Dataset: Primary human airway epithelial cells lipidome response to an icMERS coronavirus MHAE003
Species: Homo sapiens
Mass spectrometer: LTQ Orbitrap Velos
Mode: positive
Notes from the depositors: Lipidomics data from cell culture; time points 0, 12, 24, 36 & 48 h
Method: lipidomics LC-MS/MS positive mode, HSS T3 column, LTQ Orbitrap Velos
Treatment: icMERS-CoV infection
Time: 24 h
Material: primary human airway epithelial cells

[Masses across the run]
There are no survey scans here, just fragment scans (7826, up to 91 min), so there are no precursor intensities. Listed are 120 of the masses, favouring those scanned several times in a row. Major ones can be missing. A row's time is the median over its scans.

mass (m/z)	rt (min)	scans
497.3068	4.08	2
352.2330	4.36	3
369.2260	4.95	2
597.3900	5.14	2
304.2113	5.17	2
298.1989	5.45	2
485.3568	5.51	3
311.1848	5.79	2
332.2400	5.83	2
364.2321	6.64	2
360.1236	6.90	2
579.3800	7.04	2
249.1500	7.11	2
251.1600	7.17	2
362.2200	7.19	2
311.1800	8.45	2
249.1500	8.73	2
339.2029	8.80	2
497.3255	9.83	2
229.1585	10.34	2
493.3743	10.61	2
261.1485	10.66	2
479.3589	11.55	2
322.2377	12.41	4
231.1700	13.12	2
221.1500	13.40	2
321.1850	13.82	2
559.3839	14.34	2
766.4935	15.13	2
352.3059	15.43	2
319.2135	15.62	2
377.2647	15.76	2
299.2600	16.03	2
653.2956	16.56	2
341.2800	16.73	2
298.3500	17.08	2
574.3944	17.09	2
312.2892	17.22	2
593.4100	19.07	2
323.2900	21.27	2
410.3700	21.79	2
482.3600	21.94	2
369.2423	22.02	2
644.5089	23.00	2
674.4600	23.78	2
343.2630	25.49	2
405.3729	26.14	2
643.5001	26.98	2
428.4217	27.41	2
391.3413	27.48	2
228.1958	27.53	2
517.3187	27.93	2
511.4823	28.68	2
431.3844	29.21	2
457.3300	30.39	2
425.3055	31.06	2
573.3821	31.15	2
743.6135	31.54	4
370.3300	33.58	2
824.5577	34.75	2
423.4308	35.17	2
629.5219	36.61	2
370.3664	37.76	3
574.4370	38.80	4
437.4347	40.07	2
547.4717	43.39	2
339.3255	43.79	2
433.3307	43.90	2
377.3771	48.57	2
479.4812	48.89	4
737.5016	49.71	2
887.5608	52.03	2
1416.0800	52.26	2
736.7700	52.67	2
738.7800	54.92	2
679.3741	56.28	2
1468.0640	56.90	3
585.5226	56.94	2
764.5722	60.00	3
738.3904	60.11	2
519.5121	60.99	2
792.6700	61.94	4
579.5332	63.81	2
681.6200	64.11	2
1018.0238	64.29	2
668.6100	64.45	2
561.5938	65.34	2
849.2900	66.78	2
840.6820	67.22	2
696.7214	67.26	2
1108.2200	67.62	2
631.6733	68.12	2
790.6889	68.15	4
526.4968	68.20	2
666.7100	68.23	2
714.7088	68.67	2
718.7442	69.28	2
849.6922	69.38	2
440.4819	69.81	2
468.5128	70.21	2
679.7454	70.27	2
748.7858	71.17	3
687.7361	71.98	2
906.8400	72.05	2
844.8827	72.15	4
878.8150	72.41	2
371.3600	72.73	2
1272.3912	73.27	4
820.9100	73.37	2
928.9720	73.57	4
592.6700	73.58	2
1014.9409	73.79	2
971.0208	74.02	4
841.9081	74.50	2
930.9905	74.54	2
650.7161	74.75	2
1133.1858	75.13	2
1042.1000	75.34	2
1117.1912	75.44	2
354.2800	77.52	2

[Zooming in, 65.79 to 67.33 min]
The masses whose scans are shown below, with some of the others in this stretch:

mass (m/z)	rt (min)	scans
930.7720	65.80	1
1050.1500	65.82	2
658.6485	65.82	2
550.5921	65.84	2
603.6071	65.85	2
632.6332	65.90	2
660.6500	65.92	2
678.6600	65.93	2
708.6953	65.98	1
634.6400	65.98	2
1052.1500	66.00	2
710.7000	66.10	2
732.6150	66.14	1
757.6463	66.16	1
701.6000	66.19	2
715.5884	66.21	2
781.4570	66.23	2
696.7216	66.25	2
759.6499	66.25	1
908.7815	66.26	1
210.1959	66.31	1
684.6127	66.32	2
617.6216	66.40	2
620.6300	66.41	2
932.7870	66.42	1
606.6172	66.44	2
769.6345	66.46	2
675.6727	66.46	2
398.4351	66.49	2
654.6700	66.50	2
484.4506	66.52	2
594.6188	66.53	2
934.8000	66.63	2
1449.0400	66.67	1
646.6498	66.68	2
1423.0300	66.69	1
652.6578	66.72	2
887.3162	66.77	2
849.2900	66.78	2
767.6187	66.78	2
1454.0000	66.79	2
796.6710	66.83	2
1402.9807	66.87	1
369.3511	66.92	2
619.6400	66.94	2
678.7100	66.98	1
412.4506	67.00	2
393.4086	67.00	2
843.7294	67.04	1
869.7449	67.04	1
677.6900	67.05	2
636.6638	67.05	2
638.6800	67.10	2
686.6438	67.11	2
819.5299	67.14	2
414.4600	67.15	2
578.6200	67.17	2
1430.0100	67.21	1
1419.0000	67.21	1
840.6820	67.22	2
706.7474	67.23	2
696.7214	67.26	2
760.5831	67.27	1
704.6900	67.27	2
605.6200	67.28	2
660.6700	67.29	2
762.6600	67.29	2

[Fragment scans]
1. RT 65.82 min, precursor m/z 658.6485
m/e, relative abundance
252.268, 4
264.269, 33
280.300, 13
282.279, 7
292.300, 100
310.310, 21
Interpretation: Fragments are those of a ceramide. Mass fits Cer 44:2;O2, C44H85NO3, as [M+H-H2O]+.
Annotated peaks:
  310.310: C20H40NO+
  292.300: C20H38N+
  282.279: C18H36NO+
  280.300: C19H38N+
  264.269: C18H34N+

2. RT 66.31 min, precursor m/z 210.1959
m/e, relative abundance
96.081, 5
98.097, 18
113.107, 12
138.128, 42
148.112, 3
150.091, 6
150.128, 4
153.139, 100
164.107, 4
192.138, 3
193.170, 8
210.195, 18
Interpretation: C12H24N3+; most likely C12H23N3 as [M+H]+. No structure assigned. (p = 0.85).
Annotated peaks:
  210.195: C12H24N3+ (precursor)
  193.170: C12H21N2+
  153.139: C9H17N2+
  138.128: C9H16N+
  113.107: C6H13N2+
  98.097: C6H12N+
  96.081: C6H10N+

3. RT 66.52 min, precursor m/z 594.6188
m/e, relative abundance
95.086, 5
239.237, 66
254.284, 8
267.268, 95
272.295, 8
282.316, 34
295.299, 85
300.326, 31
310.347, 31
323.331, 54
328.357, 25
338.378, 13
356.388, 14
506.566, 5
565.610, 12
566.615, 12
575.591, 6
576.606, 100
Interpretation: C39H80NO2+; most likely C39H79NO2 as [M+H]+. No structure assigned. (p = 0.89).
Annotated peaks:
  576.606: C39H78NO+
  506.566: C35H72N+
  356.388: C23H50NO+
  338.378: C23H48N+
  328.357: C21H46NO+
  323.331: C22H43O+
  310.347: C21H44N+
  300.326: C19H42NO+
  295.299: C20H39O+
  282.316: C19H40N+
  272.295: C17H38NO+
  267.268: C18H35O+
  254.284: C17H36N+
  239.237: C16H31O+
  95.086: C7H11+

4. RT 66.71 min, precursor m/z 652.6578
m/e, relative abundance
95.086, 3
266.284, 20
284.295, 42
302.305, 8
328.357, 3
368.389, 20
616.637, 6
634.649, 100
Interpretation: C42H86NO3+; most likely C42H85NO3 as [M+H]+. No structure assigned. (p = 0.98). Likely class: Sphingolipids.
Annotated peaks:
  634.649: C42H84NO2+
  616.637: C42H82NO+
  368.389: C24H50NO+
  302.305: C18H40NO2+
  284.295: C18H38NO+
  266.284: C18H36N+

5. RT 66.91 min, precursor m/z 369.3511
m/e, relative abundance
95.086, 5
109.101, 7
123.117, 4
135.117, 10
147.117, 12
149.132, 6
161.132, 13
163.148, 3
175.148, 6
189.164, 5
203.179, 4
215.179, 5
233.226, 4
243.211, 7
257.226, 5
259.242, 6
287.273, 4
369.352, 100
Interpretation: Composition C27H45+; not identified further. (p = 1.00). Likely class: Steroids and steroid derivatives.
Annotated peaks:
  369.352: C27H45+ (precursor)
  287.273: C21H35+
  259.242: C19H31+
  257.226: C19H29+
  243.211: C18H27+
  233.226: C17H29+
  215.179: C16H23+
  203.179: C15H23+
  189.164: C14H21+
  175.148: C13H19+
  163.148: C12H19+
  161.132: C12H17+
  149.132: C11H17+
  147.117: C11H15+
  135.117: C10H15+
  123.117: C9H15+
  109.101: C8H13+
  95.086: C7H11+

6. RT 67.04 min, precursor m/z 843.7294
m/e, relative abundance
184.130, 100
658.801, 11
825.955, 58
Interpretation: Tentative composition C49H100N2O6P+. A better scan would help confirm this. Some main peaks are unassigned, so the spectrum may be mixed.

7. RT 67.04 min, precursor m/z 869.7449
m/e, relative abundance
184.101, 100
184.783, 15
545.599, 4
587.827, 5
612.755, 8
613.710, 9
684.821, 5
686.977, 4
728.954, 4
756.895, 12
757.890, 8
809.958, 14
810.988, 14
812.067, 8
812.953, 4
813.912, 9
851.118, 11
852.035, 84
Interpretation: Tentative composition C51H102N2O6P+. A better scan would help confirm this.

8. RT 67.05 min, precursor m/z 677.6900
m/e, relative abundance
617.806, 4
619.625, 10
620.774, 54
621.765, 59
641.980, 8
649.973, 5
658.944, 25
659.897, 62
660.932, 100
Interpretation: Likely inorganic or metal-containing ion. (p = 0.65)

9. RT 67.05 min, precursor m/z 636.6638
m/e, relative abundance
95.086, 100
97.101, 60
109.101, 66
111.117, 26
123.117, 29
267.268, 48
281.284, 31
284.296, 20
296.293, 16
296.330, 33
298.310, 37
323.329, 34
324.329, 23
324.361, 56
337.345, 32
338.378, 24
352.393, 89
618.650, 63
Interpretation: C42H86NO2+; most likely C42H85NO2 as [M+H]+. No structure assigned. (p = 0.82).
Annotated peaks:
  352.393: C24H50N+
  338.378: C23H48N+
  337.345: C23H45O+
  324.361: C22H46N+
  323.329: C22H43O+
  298.310: C19H40NO+
  296.330: C20H42N+
  296.293: C19H38NO+
  284.296: C18H38NO+
  281.284: C19H37O+
  267.268: C18H35O+
  123.117: C9H15+
  111.117: C8H15+
  109.101: C8H13+
  97.101: C7H13+
  95.086: C7H11+

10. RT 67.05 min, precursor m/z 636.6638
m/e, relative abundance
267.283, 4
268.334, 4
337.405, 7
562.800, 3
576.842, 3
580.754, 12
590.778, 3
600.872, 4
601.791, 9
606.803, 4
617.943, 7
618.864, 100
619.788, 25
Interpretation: Composition C42H86NO2+; not identified further. A better scan would help confirm this.

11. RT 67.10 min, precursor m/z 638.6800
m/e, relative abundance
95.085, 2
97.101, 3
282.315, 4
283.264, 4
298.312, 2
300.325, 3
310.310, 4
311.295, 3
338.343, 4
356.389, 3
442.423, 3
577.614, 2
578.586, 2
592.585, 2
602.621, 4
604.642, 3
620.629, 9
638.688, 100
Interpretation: Small ions: 97.101 C7H13+, 95.085 C7H11+.

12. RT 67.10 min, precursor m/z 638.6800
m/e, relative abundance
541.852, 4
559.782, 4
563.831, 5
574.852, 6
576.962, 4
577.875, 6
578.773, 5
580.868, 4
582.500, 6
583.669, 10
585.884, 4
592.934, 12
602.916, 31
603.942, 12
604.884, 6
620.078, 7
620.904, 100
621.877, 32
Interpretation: Tentative composition C42H88NO2+. A better scan would help confirm this.

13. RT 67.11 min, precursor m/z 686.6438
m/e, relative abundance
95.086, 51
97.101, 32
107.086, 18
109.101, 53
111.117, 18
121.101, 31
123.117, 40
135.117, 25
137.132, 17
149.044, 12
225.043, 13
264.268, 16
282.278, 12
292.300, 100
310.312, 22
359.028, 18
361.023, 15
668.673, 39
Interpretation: Candidate ion formulas, none certain: C45H84NO3+, score 0.59. The first would be C45H80O3 as [M+NH4]+. Assuming C45H84NO3+: fragment formulas: 292.300 C20H38N+, 282.278 C18H36NO+, 264.268 C18H34N+, 137.132 C10H17+, 135.117 C10H15+, 123.117 C9H15+, 121.101 C9H13+, 111.117 C8H15+, 109.101 C8H13+, 107.086 C8H11+, 97.101 C7H13+, 95.086 C7H11+.

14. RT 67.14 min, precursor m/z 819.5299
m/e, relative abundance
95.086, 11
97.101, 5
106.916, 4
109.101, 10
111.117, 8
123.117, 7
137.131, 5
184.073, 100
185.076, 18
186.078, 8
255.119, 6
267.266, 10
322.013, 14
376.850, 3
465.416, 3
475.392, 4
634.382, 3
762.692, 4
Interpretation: Small ions: 123.117 C9H15+, 111.117 C8H15+, 109.101 C8H13+, 97.101 C7H13+, 95.086 C7H11+.

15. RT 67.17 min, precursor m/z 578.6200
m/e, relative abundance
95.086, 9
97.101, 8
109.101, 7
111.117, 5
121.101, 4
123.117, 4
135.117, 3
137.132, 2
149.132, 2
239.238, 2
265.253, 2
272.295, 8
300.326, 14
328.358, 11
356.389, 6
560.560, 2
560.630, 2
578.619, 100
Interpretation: Small ions: 149.132 C11H17+, 137.132 C10H17+, 135.117 C10H15+, 123.117 C9H15+, 121.101 C9H13+, 111.117 C8H15+, 109.101 C8H13+, 97.101 C7H13+, 95.086 C7H11+. Candidate ion formulas, none certain: C39H80NO+, score 0.17.

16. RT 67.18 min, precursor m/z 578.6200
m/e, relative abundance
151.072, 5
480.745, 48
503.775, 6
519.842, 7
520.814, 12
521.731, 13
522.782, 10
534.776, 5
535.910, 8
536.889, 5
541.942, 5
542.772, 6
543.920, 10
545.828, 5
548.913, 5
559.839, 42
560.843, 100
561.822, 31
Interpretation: Likely inorganic or metal-containing ion. (p = 0.65)

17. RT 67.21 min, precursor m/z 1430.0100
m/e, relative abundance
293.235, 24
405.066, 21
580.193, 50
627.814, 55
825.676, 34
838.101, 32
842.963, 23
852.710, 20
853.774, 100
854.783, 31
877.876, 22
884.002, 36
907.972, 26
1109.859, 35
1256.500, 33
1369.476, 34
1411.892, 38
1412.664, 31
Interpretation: Tentative composition C79H147O17P2+. Another ion of the same compound would help confirm this. Some main peaks are unassigned, so the spectrum may be mixed.

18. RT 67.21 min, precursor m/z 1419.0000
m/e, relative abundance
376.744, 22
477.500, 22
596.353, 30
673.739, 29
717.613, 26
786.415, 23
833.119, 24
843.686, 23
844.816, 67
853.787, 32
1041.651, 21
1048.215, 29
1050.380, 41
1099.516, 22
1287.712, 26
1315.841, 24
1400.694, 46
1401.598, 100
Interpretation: Tentative composition C77H146NO17P2+. A better scan would help confirm this. Some main peaks are unassigned, so the spectrum may be mixed.

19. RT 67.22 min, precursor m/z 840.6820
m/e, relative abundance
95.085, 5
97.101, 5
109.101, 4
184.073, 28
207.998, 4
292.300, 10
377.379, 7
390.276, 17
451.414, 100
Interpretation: A weak lead: PE O-44:3, C49H94NO7P, [M+H]+. (p = 0.56).
Annotated peaks:
  451.414: C29H55O3+
  390.276: C20H41NO4P+
  377.379: C26H49O+
  292.300: C20H38N+
  184.073: C5H15NO4P+
  109.101: C8H13+
  97.101: C7H13+
  95.085: C7H11+

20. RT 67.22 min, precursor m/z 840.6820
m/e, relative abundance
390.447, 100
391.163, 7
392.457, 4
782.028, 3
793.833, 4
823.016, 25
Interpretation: Tentative composition C49H95NO7P+. Some main peaks are unassigned, so the spectrum may be mixed.

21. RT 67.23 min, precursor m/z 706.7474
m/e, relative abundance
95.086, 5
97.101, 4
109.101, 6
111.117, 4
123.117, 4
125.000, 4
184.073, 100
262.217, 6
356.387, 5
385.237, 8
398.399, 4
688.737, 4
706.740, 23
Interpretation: Small ions: 109.101 C8H13+, 95.086 C7H11+.

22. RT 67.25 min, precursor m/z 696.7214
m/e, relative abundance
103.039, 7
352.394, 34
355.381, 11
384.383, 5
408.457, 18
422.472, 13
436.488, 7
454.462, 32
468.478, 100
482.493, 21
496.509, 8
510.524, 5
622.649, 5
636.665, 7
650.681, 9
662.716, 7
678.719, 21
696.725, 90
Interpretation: Small ions: 103.039 C4H7O3+. Candidate ion formulas, none certain: C45H94NO3+, score 0.32.

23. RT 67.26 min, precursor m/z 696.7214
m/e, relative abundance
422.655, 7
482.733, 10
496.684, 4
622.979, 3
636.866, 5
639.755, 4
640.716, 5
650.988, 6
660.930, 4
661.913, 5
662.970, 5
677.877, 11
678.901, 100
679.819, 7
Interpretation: Likely inorganic or metal-containing ion. (p = 0.65)

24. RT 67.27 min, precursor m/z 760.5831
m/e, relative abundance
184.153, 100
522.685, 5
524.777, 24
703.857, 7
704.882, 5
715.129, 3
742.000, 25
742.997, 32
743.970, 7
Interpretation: Tentative composition C42H83NO8P+. A better scan would help confirm this. Some main peaks are unassigned, so the spectrum may be mixed.

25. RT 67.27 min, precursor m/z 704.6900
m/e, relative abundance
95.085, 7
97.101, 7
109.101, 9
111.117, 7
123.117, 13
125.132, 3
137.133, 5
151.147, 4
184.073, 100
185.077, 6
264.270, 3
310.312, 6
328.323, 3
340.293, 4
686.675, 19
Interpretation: Small ions: 123.117 C9H15+, 111.117 C8H15+, 109.101 C8H13+, 97.101 C7H13+, 95.085 C7H11+.

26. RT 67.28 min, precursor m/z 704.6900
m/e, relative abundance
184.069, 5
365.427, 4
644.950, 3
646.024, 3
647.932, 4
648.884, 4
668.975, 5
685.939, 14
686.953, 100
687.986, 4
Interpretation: Tentative composition C46H90NO3+. Another ion of the same compound would help confirm this.

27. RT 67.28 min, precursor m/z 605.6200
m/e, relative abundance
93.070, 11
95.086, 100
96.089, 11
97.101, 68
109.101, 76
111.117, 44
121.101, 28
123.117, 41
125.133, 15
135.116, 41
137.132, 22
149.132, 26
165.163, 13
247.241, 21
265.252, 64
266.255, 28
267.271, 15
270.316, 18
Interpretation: Best formula C41H80O2 as [M+H]+; not identified further.
Annotated peaks:
  265.252: C18H33O+
  247.241: C18H31+
  165.163: C12H21+
  149.132: C11H17+
  137.132: C10H17+
  135.116: C10H15+
  125.133: C9H17+
  123.117: C9H15+
  121.101: C9H13+
  111.117: C8H15+
  109.101: C8H13+
  97.101: C7H13+
  95.086: C7H11+
  93.070: C7H9+

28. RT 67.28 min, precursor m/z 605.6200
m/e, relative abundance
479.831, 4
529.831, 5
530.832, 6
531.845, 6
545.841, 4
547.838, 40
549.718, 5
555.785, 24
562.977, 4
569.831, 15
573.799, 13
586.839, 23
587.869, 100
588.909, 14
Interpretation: Likely inorganic or metal-containing ion. (p = 0.65)

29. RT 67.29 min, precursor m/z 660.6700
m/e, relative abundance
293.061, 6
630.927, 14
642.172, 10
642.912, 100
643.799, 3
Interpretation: Likely inorganic or metal-containing ion. (p = 0.65)

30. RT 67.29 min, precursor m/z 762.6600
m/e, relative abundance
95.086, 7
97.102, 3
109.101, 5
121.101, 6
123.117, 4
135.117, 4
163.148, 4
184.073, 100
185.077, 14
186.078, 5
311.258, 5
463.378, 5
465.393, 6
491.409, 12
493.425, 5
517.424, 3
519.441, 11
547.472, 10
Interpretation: Small ions: 121.101 C9H13+, 109.101 C8H13+, 95.086 C7H11+.

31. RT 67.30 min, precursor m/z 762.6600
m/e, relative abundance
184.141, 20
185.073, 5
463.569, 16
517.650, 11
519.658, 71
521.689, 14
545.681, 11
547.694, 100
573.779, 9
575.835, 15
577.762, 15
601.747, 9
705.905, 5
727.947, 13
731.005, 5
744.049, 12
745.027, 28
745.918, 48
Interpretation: Composition C47H88NO6+; not identified further. A better scan would help confirm this. Some main peaks are unassigned, so the spectrum may be mixed.

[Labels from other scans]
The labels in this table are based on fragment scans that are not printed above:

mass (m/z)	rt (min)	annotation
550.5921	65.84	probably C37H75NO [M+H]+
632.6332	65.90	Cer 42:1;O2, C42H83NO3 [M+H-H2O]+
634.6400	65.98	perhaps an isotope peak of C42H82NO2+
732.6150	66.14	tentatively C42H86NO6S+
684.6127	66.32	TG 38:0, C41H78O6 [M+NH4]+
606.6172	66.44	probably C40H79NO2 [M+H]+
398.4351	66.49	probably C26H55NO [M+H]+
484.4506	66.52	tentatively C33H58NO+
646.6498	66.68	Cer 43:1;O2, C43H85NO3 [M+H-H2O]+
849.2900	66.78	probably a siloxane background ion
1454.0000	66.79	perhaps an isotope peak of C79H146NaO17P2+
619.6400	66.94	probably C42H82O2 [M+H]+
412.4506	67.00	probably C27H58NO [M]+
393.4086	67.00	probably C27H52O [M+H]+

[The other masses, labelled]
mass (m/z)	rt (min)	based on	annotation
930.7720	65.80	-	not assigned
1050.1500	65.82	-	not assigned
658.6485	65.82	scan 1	Cer 44:2;O2, C44H85NO3 [M+H-H2O]+
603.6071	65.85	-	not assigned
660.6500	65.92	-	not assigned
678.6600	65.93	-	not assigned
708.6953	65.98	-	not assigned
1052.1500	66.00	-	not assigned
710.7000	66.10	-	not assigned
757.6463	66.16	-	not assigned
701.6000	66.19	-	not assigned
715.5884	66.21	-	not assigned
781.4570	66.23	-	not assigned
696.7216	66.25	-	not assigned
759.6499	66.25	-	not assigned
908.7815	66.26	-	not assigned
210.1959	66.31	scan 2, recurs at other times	probably C12H23N3 [M+H]+ (perhaps background, or a peak's tail)
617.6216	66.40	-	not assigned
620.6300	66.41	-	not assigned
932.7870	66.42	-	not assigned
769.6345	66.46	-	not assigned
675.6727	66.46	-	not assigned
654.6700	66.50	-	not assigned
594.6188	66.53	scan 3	probably C39H79NO2 [M+H]+
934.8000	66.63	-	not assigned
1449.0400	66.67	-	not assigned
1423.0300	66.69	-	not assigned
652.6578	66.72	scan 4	probably C42H85NO3 [M+H]+
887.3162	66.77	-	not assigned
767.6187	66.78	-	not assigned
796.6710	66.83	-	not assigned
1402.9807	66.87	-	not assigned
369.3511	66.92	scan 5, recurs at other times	C27H45+ (perhaps background, or a peak's tail)
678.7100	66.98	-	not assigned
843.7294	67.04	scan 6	tentatively C49H100N2O6P+ (the spectrum may be mixed)
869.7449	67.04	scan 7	tentatively C51H102N2O6P+
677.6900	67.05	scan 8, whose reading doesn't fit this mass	not assigned
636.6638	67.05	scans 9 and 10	probably C42H85NO2 [M+H]+
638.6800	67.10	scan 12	tentatively C42H88NO2+
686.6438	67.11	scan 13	not assigned
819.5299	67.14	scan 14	not assigned
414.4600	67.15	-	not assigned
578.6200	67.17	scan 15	not assigned
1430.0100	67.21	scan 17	tentatively C79H147O17P2+ (the spectrum may be mixed)
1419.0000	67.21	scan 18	tentatively C77H146NO17P2+ (the spectrum may be mixed)
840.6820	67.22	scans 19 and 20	tentatively PE O-44:3, C49H94NO7P [M+H]+
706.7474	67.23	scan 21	not assigned
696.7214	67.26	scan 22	not assigned
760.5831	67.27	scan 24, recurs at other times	tentatively C42H83NO8P+ (the spectrum may be mixed) (perhaps background, or a peak's tail)
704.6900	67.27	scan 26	tentatively C46H90NO3+
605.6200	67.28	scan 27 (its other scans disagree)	probably C41H80O2 [M+H]+
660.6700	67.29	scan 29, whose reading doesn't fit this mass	not assigned
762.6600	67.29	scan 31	probably C47H88NO6+ (the spectrum may be mixed)